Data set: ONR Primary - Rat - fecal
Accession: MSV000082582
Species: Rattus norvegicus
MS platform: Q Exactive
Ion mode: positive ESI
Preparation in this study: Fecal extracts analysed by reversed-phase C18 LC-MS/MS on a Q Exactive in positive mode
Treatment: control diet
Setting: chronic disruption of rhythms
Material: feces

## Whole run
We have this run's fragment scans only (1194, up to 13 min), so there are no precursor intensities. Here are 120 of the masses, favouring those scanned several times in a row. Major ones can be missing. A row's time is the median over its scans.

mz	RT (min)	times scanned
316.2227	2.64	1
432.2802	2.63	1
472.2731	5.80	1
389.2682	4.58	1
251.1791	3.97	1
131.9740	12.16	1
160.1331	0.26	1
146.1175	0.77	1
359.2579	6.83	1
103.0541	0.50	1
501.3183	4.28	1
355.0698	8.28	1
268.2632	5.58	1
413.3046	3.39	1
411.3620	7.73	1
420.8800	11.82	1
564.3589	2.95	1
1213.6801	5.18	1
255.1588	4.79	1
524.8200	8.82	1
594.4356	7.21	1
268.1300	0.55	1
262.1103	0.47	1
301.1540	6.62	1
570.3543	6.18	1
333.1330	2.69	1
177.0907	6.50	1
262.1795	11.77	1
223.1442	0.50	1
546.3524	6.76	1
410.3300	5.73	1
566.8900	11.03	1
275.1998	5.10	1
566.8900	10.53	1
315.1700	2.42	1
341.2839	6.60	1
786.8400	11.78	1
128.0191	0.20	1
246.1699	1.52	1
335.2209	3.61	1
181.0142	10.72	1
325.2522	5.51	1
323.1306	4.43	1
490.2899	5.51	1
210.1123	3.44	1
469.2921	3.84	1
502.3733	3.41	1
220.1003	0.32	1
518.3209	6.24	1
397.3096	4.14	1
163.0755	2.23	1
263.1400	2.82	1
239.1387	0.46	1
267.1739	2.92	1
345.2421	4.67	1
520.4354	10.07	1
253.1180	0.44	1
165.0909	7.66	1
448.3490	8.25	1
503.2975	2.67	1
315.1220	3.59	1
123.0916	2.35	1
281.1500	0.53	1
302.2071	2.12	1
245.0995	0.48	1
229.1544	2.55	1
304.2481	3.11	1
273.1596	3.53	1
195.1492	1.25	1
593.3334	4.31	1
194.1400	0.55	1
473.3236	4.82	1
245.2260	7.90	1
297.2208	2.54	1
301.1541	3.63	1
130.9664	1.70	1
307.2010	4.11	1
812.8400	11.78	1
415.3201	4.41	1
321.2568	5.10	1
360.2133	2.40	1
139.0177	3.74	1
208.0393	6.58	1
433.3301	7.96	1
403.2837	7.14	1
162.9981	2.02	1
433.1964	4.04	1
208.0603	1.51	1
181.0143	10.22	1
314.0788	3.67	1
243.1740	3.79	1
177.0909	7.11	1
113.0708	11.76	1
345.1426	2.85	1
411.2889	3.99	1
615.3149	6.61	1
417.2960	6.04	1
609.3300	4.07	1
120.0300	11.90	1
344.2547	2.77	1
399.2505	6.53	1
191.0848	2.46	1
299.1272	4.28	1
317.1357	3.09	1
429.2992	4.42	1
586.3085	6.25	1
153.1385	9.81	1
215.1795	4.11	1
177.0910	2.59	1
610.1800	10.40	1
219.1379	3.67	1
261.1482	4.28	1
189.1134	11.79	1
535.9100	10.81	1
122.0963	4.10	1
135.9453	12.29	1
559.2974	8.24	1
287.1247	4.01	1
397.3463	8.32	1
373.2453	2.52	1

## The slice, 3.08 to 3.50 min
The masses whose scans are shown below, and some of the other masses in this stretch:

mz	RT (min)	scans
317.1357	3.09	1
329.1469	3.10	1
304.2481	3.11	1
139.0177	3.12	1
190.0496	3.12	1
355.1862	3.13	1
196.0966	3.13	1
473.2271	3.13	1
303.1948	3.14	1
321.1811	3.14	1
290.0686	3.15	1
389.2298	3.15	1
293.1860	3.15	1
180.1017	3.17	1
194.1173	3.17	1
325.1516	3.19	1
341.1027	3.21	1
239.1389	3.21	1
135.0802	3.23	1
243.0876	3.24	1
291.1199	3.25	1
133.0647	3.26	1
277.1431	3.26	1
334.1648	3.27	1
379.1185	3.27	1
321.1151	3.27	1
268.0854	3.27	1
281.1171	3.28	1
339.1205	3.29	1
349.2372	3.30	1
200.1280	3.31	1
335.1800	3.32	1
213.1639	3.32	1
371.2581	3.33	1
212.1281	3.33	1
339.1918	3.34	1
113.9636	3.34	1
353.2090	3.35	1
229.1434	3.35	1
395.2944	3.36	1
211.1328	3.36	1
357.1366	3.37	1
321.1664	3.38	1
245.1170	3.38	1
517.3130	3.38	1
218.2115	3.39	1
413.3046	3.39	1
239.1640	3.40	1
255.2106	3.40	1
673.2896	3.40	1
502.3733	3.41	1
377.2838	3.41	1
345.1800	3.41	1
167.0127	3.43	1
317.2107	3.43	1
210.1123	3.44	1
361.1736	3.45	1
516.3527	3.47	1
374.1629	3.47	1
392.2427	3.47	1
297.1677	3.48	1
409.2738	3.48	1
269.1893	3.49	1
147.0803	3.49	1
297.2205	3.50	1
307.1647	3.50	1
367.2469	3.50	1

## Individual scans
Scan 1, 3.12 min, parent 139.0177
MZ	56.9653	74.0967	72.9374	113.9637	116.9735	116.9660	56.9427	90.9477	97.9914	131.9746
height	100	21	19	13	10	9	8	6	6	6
Likely inorganic or metal-containing ion. (p = 0.80)

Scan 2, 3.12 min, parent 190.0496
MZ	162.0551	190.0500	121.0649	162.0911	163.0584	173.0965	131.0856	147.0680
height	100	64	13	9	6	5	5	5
Tentatively Kynurenic acid, O=C(O)c1cc(=O)c2ccccc2[nH]1 (C10H7NO3, [M+H]+). (p = 0.52). Likely class: Quinolines and derivatives.
Candidates for C10H7NO3 [M+H]+, with the chance of each: Kynurenic acid, O=C(O)c1cc(=O)c2ccccc2[nH]1: 52%; 8-hydroxy-2-quinolinecarboxylic acid, O=C(O)c1ccc2cccc(O)c2n1: 7%; not listed: 41%
Peaks: 190.0500 = C10H8NO3+ (precursor); 162.0551 = C9H8NO2+ loss of CO

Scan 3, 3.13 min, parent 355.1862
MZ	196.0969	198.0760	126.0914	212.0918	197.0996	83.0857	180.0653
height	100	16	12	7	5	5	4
Best ion formula, uncertain: C17H27N2O6+. Another ion of the same compound would help confirm this. (p = 0.72).
Peaks: 212.0918 = C10H14NO4+; 198.0760 = C9H12NO4+; 196.0969 = C10H14NO3+; 180.0653 = C9H10NO3+; 126.0914 = C7H12NO+; 83.0857 = C6H11+

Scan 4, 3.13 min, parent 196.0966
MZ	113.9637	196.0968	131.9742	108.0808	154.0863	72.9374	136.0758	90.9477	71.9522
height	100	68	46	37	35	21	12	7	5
Best ion formula, uncertain: C10H14NO3+. Some main peaks are unassigned, so the spectrum may be mixed.

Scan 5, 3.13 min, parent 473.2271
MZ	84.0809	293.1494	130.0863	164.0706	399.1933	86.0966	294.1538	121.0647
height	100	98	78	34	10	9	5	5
Candidate ion formulas, none certain: C25H33N2O7+, score 0.55. Under C25H33N2O7+: assigned ions: 399.1933 C22H27N2O5+, 293.1494 C15H21N2O4+, 164.0706 C9H10NO2+, 130.0863 C6H12NO2+, 121.0647 C8H9O+, 86.0966 C5H12N+, 84.0809 C5H10N+.

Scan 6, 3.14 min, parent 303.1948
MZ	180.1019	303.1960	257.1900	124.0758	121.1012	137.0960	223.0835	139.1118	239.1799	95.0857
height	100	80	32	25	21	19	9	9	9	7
Ion formula C19H27O3+; adduct and structure open.

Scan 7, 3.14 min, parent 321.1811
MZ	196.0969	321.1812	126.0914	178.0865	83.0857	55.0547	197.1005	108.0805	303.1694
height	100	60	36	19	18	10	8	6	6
Best ion formula, uncertain: C17H25N2O4+. (p = 0.81).
Peaks: 321.1812 = C17H25N2O4+ (precursor); 303.1694 = C17H23N2O3+ loss of H2O; 196.0969 = C10H14NO3+; 178.0865 = C10H12NO2+; 126.0914 = C7H12NO+; 108.0805 = C7H10N+; 83.0857 = C6H11+; 55.0547 = C4H7+

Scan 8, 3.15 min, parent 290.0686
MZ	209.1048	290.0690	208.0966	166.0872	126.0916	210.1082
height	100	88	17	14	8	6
Candidate ion formulas, none certain: C11H16NO6S+, score 0.21. Fragments with one fitting formula: 126.0916 C7H12NO+.

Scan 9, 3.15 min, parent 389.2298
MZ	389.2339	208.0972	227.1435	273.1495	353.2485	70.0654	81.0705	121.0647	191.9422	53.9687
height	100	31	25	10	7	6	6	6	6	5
Fragments with one fitting formula: 121.0647 C8H9O+, 81.0705 C6H9+, 70.0654 C4H8N+.

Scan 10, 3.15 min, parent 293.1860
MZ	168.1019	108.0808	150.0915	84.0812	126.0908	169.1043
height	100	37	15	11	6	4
Ion formula C16H25N2O3+; adduct and structure open. (p = 0.98).
Peaks: 168.1019 = C9H14NO2+; 150.0915 = C9H12NO+; 126.0908 = C7H12NO+; 108.0808 = C7H10N+; 84.0812 = C5H10N+

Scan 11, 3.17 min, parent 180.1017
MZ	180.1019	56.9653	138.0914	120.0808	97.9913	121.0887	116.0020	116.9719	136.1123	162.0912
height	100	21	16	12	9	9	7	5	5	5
Ion formula C10H14NO2+; adduct and structure open. This scan alone may not settle the call. (p = 0.97).
Peaks: 180.1019 = C10H14NO2+ (precursor); 162.0912 = C10H12NO+ loss of H2O; 138.0914 = C8H12NO+ loss of C2H2O; 136.1123 = C9H14N+ loss of CO2; 121.0887 = C8H11N+•; 120.0808 = C8H10N+ loss of C2H4O2

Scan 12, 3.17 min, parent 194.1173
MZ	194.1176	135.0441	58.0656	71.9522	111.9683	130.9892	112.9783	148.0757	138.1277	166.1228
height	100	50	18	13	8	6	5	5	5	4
Likely formula C11H16NO2 ([M]+, ion C11H16NO2+). (p = 0.79).
Candidates for C11H16NO2 [M]+, with the chance of each: (4-carboxyphenyl)methyl-trimethylazanium, C[N+](C)(C)Cc1ccc(C(=O)O)cc1: 48%; (3-carboxyphenyl)methyl-trimethylazanium, C[N+](C)(C)Cc1cccc(C(=O)O)c1: 3%; not listed: 49%
Peaks: 194.1176 = C11H16NO2+ (precursor); 166.1228 = C10H16NO+ loss of CO; 148.0757 = C9H10NO+ loss of C2H6O; 138.1277 = C9H16N+ loss of C2O2; 135.0441 = C8H7O2+ loss of C3H9N; 58.0656 = C3H8N+

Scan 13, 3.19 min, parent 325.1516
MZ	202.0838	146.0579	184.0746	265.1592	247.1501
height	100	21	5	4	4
Likely formula C17H22N2O3 ([M+Na]+, ion C17H22N2NaO3+). (p = 0.72).
Peaks: 202.0838 = C10H13NNaO2+; 146.0579 = C7H9NNaO+

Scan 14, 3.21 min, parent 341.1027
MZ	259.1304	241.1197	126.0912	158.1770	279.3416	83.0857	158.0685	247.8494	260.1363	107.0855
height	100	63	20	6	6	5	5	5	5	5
Fragments with one fitting formula: 126.0912 C7H12NO+, 83.0857 C6H11+.

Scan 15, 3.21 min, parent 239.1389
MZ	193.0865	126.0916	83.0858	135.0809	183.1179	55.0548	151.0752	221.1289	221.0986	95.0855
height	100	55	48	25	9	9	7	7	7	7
Likely formula C12H18N2O3 ([M+H]+, ion C12H19N2O3+). This scan alone may not settle the call. (p = 0.83).
Peaks: 221.1289 = C12H17N2O2+ loss of H2O; 193.0865 = C11H13O3+ loss of CH6N2; 151.0752 = C9H11O2+ loss of C3H8N2O; 135.0809 = C9H11O+; 126.0916 = C7H12NO+; 95.0855 = C7H11+; 83.0858 = C6H11+; 55.0548 = C4H7+

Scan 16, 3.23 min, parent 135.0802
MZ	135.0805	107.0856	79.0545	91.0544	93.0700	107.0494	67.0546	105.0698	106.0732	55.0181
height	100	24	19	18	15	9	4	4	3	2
Ion formula C9H11O+; adduct and structure open. (p = 1.00).
Peaks: 135.0805 = C9H11O+ (precursor); 107.0856 = C8H11+ loss of CO; 107.0494 = C7H7O+ loss of C2H4; 105.0698 = C8H9+ loss of CH2O; 93.0700 = C7H9+ loss of C2H2O; 91.0544 = C7H7+ loss of C2H4O; 79.0545 = C6H7+ loss of C3H4O; 67.0546 = C5H7+ loss of C4H4O; 55.0181 = C3H3O+ loss of C6H8

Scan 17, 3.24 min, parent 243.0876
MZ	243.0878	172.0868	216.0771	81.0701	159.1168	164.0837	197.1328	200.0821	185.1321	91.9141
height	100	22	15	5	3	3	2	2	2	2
[M+H]+ of C12H10N4O2, probably lumichrome, Cc1cc2nc3[nH]c(=O)[nH]c(=O)c3nc2cc1C. (p = 0.89). Likely class: Pteridines and derivatives.
Candidates for C12H10N4O2 [M+H]+, with the chance of each: lumichrome, Cc1cc2nc3[nH]c(=O)[nH]c(=O)c3nc2cc1C: 89%; not listed: 11%
Peaks: 243.0878 = C12H11N4O2+ (precursor); 216.0771 = C11H10N3O2+ loss of HCN; 200.0821 = C11H10N3O+ loss of HNCO; 172.0868 = C10H10N3+ loss of C2HNO2

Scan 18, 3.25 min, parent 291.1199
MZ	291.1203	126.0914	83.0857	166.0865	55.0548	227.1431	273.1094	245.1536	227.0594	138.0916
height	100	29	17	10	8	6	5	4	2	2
Best ion formula, uncertain: C11H19N2O7+. This spectrum alone may not be enough to confirm it. (p = 0.57).
Candidates, with the chance of each: Chrysopine, NC(=O)CCC1NCC2(OCC(O)C(O)C2O)OC1=O as [M+H]+: 13%; NC(=O)CCC(NCC(=O)C(O)C(O)C(O)CO)C(=O)O as [M+H-H2O]+: 12%; not listed: 75%
Peaks: 291.1203 = C11H19N2O7+ (precursor); 273.1094 = C11H17N2O6+ loss of H2O; 166.0865 = C9H12NO2+; 138.0916 = C8H12NO+; 126.0914 = C7H12NO+; 83.0857 = C6H11+; 55.0548 = C4H7+

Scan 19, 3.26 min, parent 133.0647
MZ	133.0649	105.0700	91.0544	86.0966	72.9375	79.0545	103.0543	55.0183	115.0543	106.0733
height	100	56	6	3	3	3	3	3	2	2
Ion formula C9H9O+; adduct and structure open. (p = 1.00).
Peaks: 133.0649 = C9H9O+ (precursor); 115.0543 = C9H7+ loss of H2O; 105.0700 = C8H9+ loss of CO; 103.0543 = C8H7+ loss of CH2O; 91.0544 = C7H7+ loss of C2H2O; 79.0545 = C6H7+ loss of C3H2O; 55.0183 = C3H3O+ loss of C6H6

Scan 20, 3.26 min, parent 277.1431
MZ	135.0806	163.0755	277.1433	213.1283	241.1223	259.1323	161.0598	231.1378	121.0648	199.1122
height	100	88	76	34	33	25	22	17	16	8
Ion formula C16H21O4+; adduct and structure open. (p = 0.99).
Peaks: 277.1433 = C16H21O4+ (precursor); 259.1323 = C16H19O3+ loss of H2O; 241.1223 = C16H17O2+ loss of 2 H2O; 231.1378 = C15H19O2+ loss of CH2O2; 213.1283 = C15H17O+ loss of CH2O2 + H2O; 199.1122 = C14H15O+ loss of C2H6O3; 163.0755 = C10H11O2+; 161.0598 = C10H9O2+; 135.0806 = C9H11O+; 121.0648 = C8H9O+

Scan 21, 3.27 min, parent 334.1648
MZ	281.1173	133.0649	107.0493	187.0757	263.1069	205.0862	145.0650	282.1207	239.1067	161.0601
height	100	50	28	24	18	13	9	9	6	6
Ion formula C18H24NO5+; adduct and structure open. (p = 1.00).
Peaks: 281.1173 = C18H17O3+ loss of 2 H2O + NH3; 263.1069 = C18H15O2+; 239.1067 = C16H15O2+; 205.0862 = C12H13O3+; 187.0757 = C12H11O2+; 161.0601 = C10H9O2+; 145.0650 = C10H9O+; 133.0649 = C9H9O+; 107.0493 = C7H7O+

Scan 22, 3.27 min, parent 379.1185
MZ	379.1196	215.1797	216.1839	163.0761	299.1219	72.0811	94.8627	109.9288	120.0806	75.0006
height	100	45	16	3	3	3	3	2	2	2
Likely formula C17H24O6S ([M+Na]+, ion C17H24NaO6S+). Another ion of the same compound would help confirm this. (p = 0.87).
Peaks: 379.1196 = C17H24NaO6S+ (precursor); 215.1797 = C16H23+; 163.0761 = C10H11O2+

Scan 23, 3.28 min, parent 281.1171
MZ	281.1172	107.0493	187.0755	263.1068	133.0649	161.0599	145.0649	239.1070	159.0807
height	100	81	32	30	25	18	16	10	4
Ion formula C18H17O3+; adduct and structure open. (p = 1.00).
Peaks: 281.1172 = C18H17O3+ (precursor); 263.1068 = C18H15O2+ loss of H2O; 239.1070 = C16H15O2+ loss of C2H2O; 187.0755 = C12H11O2+ loss of C6H6O; 161.0599 = C10H9O2+; 159.0807 = C11H11O+; 145.0649 = C10H9O+; 133.0649 = C9H9O+; 107.0493 = C7H7O+

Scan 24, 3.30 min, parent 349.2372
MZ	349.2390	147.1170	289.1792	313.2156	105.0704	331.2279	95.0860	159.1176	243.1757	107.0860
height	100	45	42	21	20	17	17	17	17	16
Ion formula C21H33O4+; adduct and structure open. (p = 1.00).
Peaks: 349.2390 = C21H33O4+ (precursor); 331.2279 = C21H31O3+ loss of H2O; 313.2156 = C21H29O2+ loss of 2 H2O; 289.1792 = C18H25O3+ loss of C3H8O; 159.1176 = C12H15+; 147.1170 = C11H15+; 107.0860 = C8H11+; 105.0704 = C8H9+; 95.0860 = C7H11+

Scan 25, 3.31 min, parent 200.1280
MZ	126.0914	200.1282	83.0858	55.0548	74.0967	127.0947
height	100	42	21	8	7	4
Ion formula C10H18NO3+; adduct and structure open. (p = 1.00).
Peaks: 200.1282 = C10H18NO3+ (precursor); 126.0914 = C7H12NO+ loss of C3H6O2; 83.0858 = C6H11+; 74.0967 = C4H12N+; 55.0548 = C4H7+

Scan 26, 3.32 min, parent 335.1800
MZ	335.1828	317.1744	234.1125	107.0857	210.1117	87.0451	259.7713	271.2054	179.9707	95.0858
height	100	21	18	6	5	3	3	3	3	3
Fragments with one fitting formula: 107.0857 C8H11+, 95.0858 C7H11+.

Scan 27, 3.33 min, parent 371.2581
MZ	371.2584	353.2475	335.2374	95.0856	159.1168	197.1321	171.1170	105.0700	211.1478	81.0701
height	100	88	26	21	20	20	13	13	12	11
Likely formula C24H38O5 ([M+H-2H2O]+, ion C24H35O3+). (p = 0.75). Likely class: Steroids and steroid derivatives.
Candidates for C24H38O5 [M+H-2H2O]+, with the chance of each: CC(CCC(=O)O)C1CCC2C3C(=CC(O)C12C)C1(C)CCC(O)CC1CC3O: 12%; CC(CCC(=O)O)C1CCC2C3C(=O)C(O)C4CC(O)CCC4(C)C3CCC12C: 10%; CC(CCC(=O)O)C1CCC2C3C(O)C=C4CC(O)CCC4(C)C3C(O)CC12C: 3%; not listed: 75%
Peaks: 371.2584 = C24H35O3+ (precursor); 353.2475 = C24H33O2+ loss of H2O; 335.2374 = C24H31O+ loss of 2 H2O; 211.1478 = C16H19+; 197.1321 = C15H17+; 171.1170 = C13H15+; 159.1168 = C12H15+; 105.0700 = C8H9+; 95.0856 = C7H11+; 81.0701 = C6H9+

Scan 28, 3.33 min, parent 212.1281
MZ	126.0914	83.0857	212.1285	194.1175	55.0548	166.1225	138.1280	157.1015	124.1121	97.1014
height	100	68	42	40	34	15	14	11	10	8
Ion formula C11H18NO3+; adduct and structure open. (p = 1.00).
Peaks: 212.1285 = C11H18NO3+ (precursor); 194.1175 = C11H16NO2+ loss of H2O; 166.1225 = C10H16NO+ loss of CH2O2; 138.1280 = C9H16N+ loss of C2H2O3; 126.0914 = C7H12NO+ loss of C4H6O2; 124.1121 = C8H14N+ loss of C3H4O3; 97.1014 = C7H13+; 83.0857 = C6H11+; 55.0548 = C4H7+

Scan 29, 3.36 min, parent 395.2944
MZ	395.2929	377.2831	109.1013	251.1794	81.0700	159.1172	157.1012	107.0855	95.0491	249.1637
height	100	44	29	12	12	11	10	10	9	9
Ion formula C27H39O2+; adduct and structure open. (p = 0.99). Likely class: Steroids and steroid derivatives.
Peaks: 395.2929 = C27H39O2+ (precursor); 377.2831 = C27H37O+ loss of H2O; 251.1794 = C19H23+; 249.1637 = C19H21+; 159.1172 = C12H15+; 157.1012 = C12H13+; 109.1013 = C8H13+; 107.0855 = C8H11+; 95.0491 = C6H7O+; 81.0700 = C6H9+

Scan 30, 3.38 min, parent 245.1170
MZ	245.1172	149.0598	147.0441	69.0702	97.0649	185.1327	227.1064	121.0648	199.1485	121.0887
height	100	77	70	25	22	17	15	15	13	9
Ion formula C15H17O3+; adduct and structure open. (p = 0.99).
Peaks: 245.1172 = C15H17O3+ (precursor); 227.1064 = C15H15O2+ loss of H2O; 149.0598 = C9H9O2+ loss of C6H8O; 147.0441 = C9H7O2+ loss of C6H10O; 121.0648 = C8H9O+; 97.0649 = C6H9O+; 69.0702 = C5H9+

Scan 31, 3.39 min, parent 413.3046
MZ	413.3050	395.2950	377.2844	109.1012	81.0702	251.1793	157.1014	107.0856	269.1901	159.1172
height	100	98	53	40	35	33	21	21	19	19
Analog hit: Anhydroscymnol | CC(CCC1OCC1CO)C1CCC2C3C(O)CC4CC(O)CCC4(C)C3CC(O)C12C | [M+H-2H2O]+ | delta -2.0157 | -H2. (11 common, 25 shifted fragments) That gives C27H41O3+. The link is tentative.
Peaks: 413.3050 = C27H41O3+ (precursor); 395.2950 = C27H39O2+ loss of H2O; 377.2844 = C27H37O+ loss of 2 H2O; 269.1901 = C19H25O+; 251.1793 = C19H23+; 159.1172 = C12H15+; 157.1014 = C12H13+; 109.1012 = C8H13+; 107.0856 = C8H11+

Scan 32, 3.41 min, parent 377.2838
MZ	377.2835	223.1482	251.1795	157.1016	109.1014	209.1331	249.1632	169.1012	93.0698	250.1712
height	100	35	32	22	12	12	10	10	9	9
Ion formula C27H37O+; adduct and structure open. (p = 0.92). Likely class: Steroids and steroid derivatives.
Candidates for C27H40O3 [M+H-2H2O]+, with the chance of each: Calcipotriol, C=C1C(=CC=C2CCCC3(C)C2CCC3C(C)C=CC(O)C2CC2)CC(O)CC1O: 37%; CC(C=CC(O)C1CC1)C1CCC2C3=CC=C4CC(O)CC(O)C4(C)C3CCC21C: 16%; not listed: 47%
Peaks: 377.2835 = C27H37O+ (precursor); 251.1795 = C19H23+; 250.1712 = C19H22+•; 249.1632 = C19H21+; 223.1482 = C17H19+; 209.1331 = C16H17+; 169.1012 = C13H13+; 157.1016 = C12H13+; 109.1014 = C8H13+; 93.0698 = C7H9+

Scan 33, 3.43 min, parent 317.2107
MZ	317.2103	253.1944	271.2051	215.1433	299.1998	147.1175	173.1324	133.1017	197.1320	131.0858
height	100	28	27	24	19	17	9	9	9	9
Ion formula C20H29O3+; adduct and structure open. (p = 1.00).
Peaks: 317.2103 = C20H29O3+ (precursor); 299.1998 = C20H27O2+ loss of H2O; 271.2051 = C19H27O+ loss of CH2O2; 253.1944 = C19H25+ loss of CH2O2 + H2O; 215.1433 = C15H19O+; 197.1320 = C15H17+; 173.1324 = C13H17+; 147.1175 = C11H15+; 133.1017 = C10H13+; 131.0858 = C10H11+

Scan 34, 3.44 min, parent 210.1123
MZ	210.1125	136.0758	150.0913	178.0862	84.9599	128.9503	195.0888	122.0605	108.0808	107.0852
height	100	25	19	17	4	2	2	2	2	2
Likely formula C11H15NO3 ([M+H]+, ion C11H16NO3+). (p = 0.86).
Peaks: 210.1125 = C11H16NO3+ (precursor); 178.0862 = C10H12NO2+ loss of CH4O; 150.0913 = C9H12NO+ loss of C2H4O2; 136.0758 = C8H10NO+ loss of C3H6O2; 122.0605 = C7H8NO+ loss of C4H8O2; 108.0808 = C7H10N+; 107.0852 = C8H11+

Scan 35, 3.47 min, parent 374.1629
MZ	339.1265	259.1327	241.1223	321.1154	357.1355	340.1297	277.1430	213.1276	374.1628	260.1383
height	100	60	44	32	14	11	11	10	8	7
Ion formula C17H28NO6S+; adduct and structure open. (p = 0.98).
Peaks: 374.1628 = C17H28NO6S+ (precursor); 357.1355 = C17H25O6S+ loss of NH3; 339.1265 = C17H23O5S+ loss of H2O + NH3; 321.1154 = C17H21O4S+ loss of 2 H2O + NH3; 277.1430 = C16H21O4+; 259.1327 = C16H19O3+; 241.1223 = C16H17O2+; 213.1276 = C15H17O+

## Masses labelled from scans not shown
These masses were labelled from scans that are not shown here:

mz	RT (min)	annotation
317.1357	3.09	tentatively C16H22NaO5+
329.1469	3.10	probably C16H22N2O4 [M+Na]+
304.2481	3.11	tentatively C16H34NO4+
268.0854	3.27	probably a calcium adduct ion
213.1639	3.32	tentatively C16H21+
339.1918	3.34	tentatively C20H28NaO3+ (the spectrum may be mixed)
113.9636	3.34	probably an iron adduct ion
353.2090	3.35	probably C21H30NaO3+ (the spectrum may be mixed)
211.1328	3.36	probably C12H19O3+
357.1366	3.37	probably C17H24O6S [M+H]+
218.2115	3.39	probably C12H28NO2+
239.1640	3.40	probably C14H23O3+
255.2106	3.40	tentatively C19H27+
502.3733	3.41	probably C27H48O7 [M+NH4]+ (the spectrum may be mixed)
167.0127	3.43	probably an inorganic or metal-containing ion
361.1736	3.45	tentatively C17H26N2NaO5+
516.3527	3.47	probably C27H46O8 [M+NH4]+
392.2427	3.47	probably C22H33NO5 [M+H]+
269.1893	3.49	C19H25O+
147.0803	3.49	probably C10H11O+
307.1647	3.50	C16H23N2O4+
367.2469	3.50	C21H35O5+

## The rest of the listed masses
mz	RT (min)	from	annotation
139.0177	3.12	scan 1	probably an inorganic or metal-containing ion
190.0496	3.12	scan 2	tentatively Kynurenic acid, C10H7NO3 [M+H]+
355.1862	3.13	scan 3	tentatively C17H27N2O6+
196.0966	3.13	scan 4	tentatively C10H14NO3+ (the spectrum may be mixed)
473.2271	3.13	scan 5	unlabelled
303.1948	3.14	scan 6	probably C19H27O3+
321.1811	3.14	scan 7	tentatively C17H25N2O4+
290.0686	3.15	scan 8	unlabelled
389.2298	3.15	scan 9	unlabelled
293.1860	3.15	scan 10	C16H25N2O3+
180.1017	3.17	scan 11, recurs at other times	probably C10H14NO2+ (perhaps background, or a peak's tail)
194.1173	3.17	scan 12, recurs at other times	probably C11H16NO2 [M]+ (perhaps background, or a peak's tail)
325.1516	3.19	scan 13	probably C17H22N2O3 [M+Na]+
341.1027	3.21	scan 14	unlabelled
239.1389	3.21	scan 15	probably C12H18N2O3 [M+H]+
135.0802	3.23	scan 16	C9H11O+
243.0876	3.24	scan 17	likely lumichrome, C12H10N4O2 [M+H]+
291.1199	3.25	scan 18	tentatively C11H19N2O7+
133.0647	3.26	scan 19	C9H9O+
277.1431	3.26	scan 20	C16H21O4+
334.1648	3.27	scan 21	C18H24NO5+
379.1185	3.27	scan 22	probably C17H24O6S [M+Na]+
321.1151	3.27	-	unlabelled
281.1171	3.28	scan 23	C18H17O3+
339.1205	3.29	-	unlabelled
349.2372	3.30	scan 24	C21H33O4+
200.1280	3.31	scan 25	C10H18NO3+
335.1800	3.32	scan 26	unlabelled
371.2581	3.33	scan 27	probably C24H38O5 [M+H-2H2O]+
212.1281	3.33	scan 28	C11H18NO3+
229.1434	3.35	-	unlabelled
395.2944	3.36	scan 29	C27H39O2+
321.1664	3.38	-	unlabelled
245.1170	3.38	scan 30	C15H17O3+
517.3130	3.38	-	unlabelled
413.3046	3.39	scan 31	C27H41O3+
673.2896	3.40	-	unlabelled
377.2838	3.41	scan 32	C27H37O+
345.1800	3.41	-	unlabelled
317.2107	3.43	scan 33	C20H29O3+
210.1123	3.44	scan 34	probably C11H15NO3 [M+H]+
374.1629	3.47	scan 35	C17H28NO6S+
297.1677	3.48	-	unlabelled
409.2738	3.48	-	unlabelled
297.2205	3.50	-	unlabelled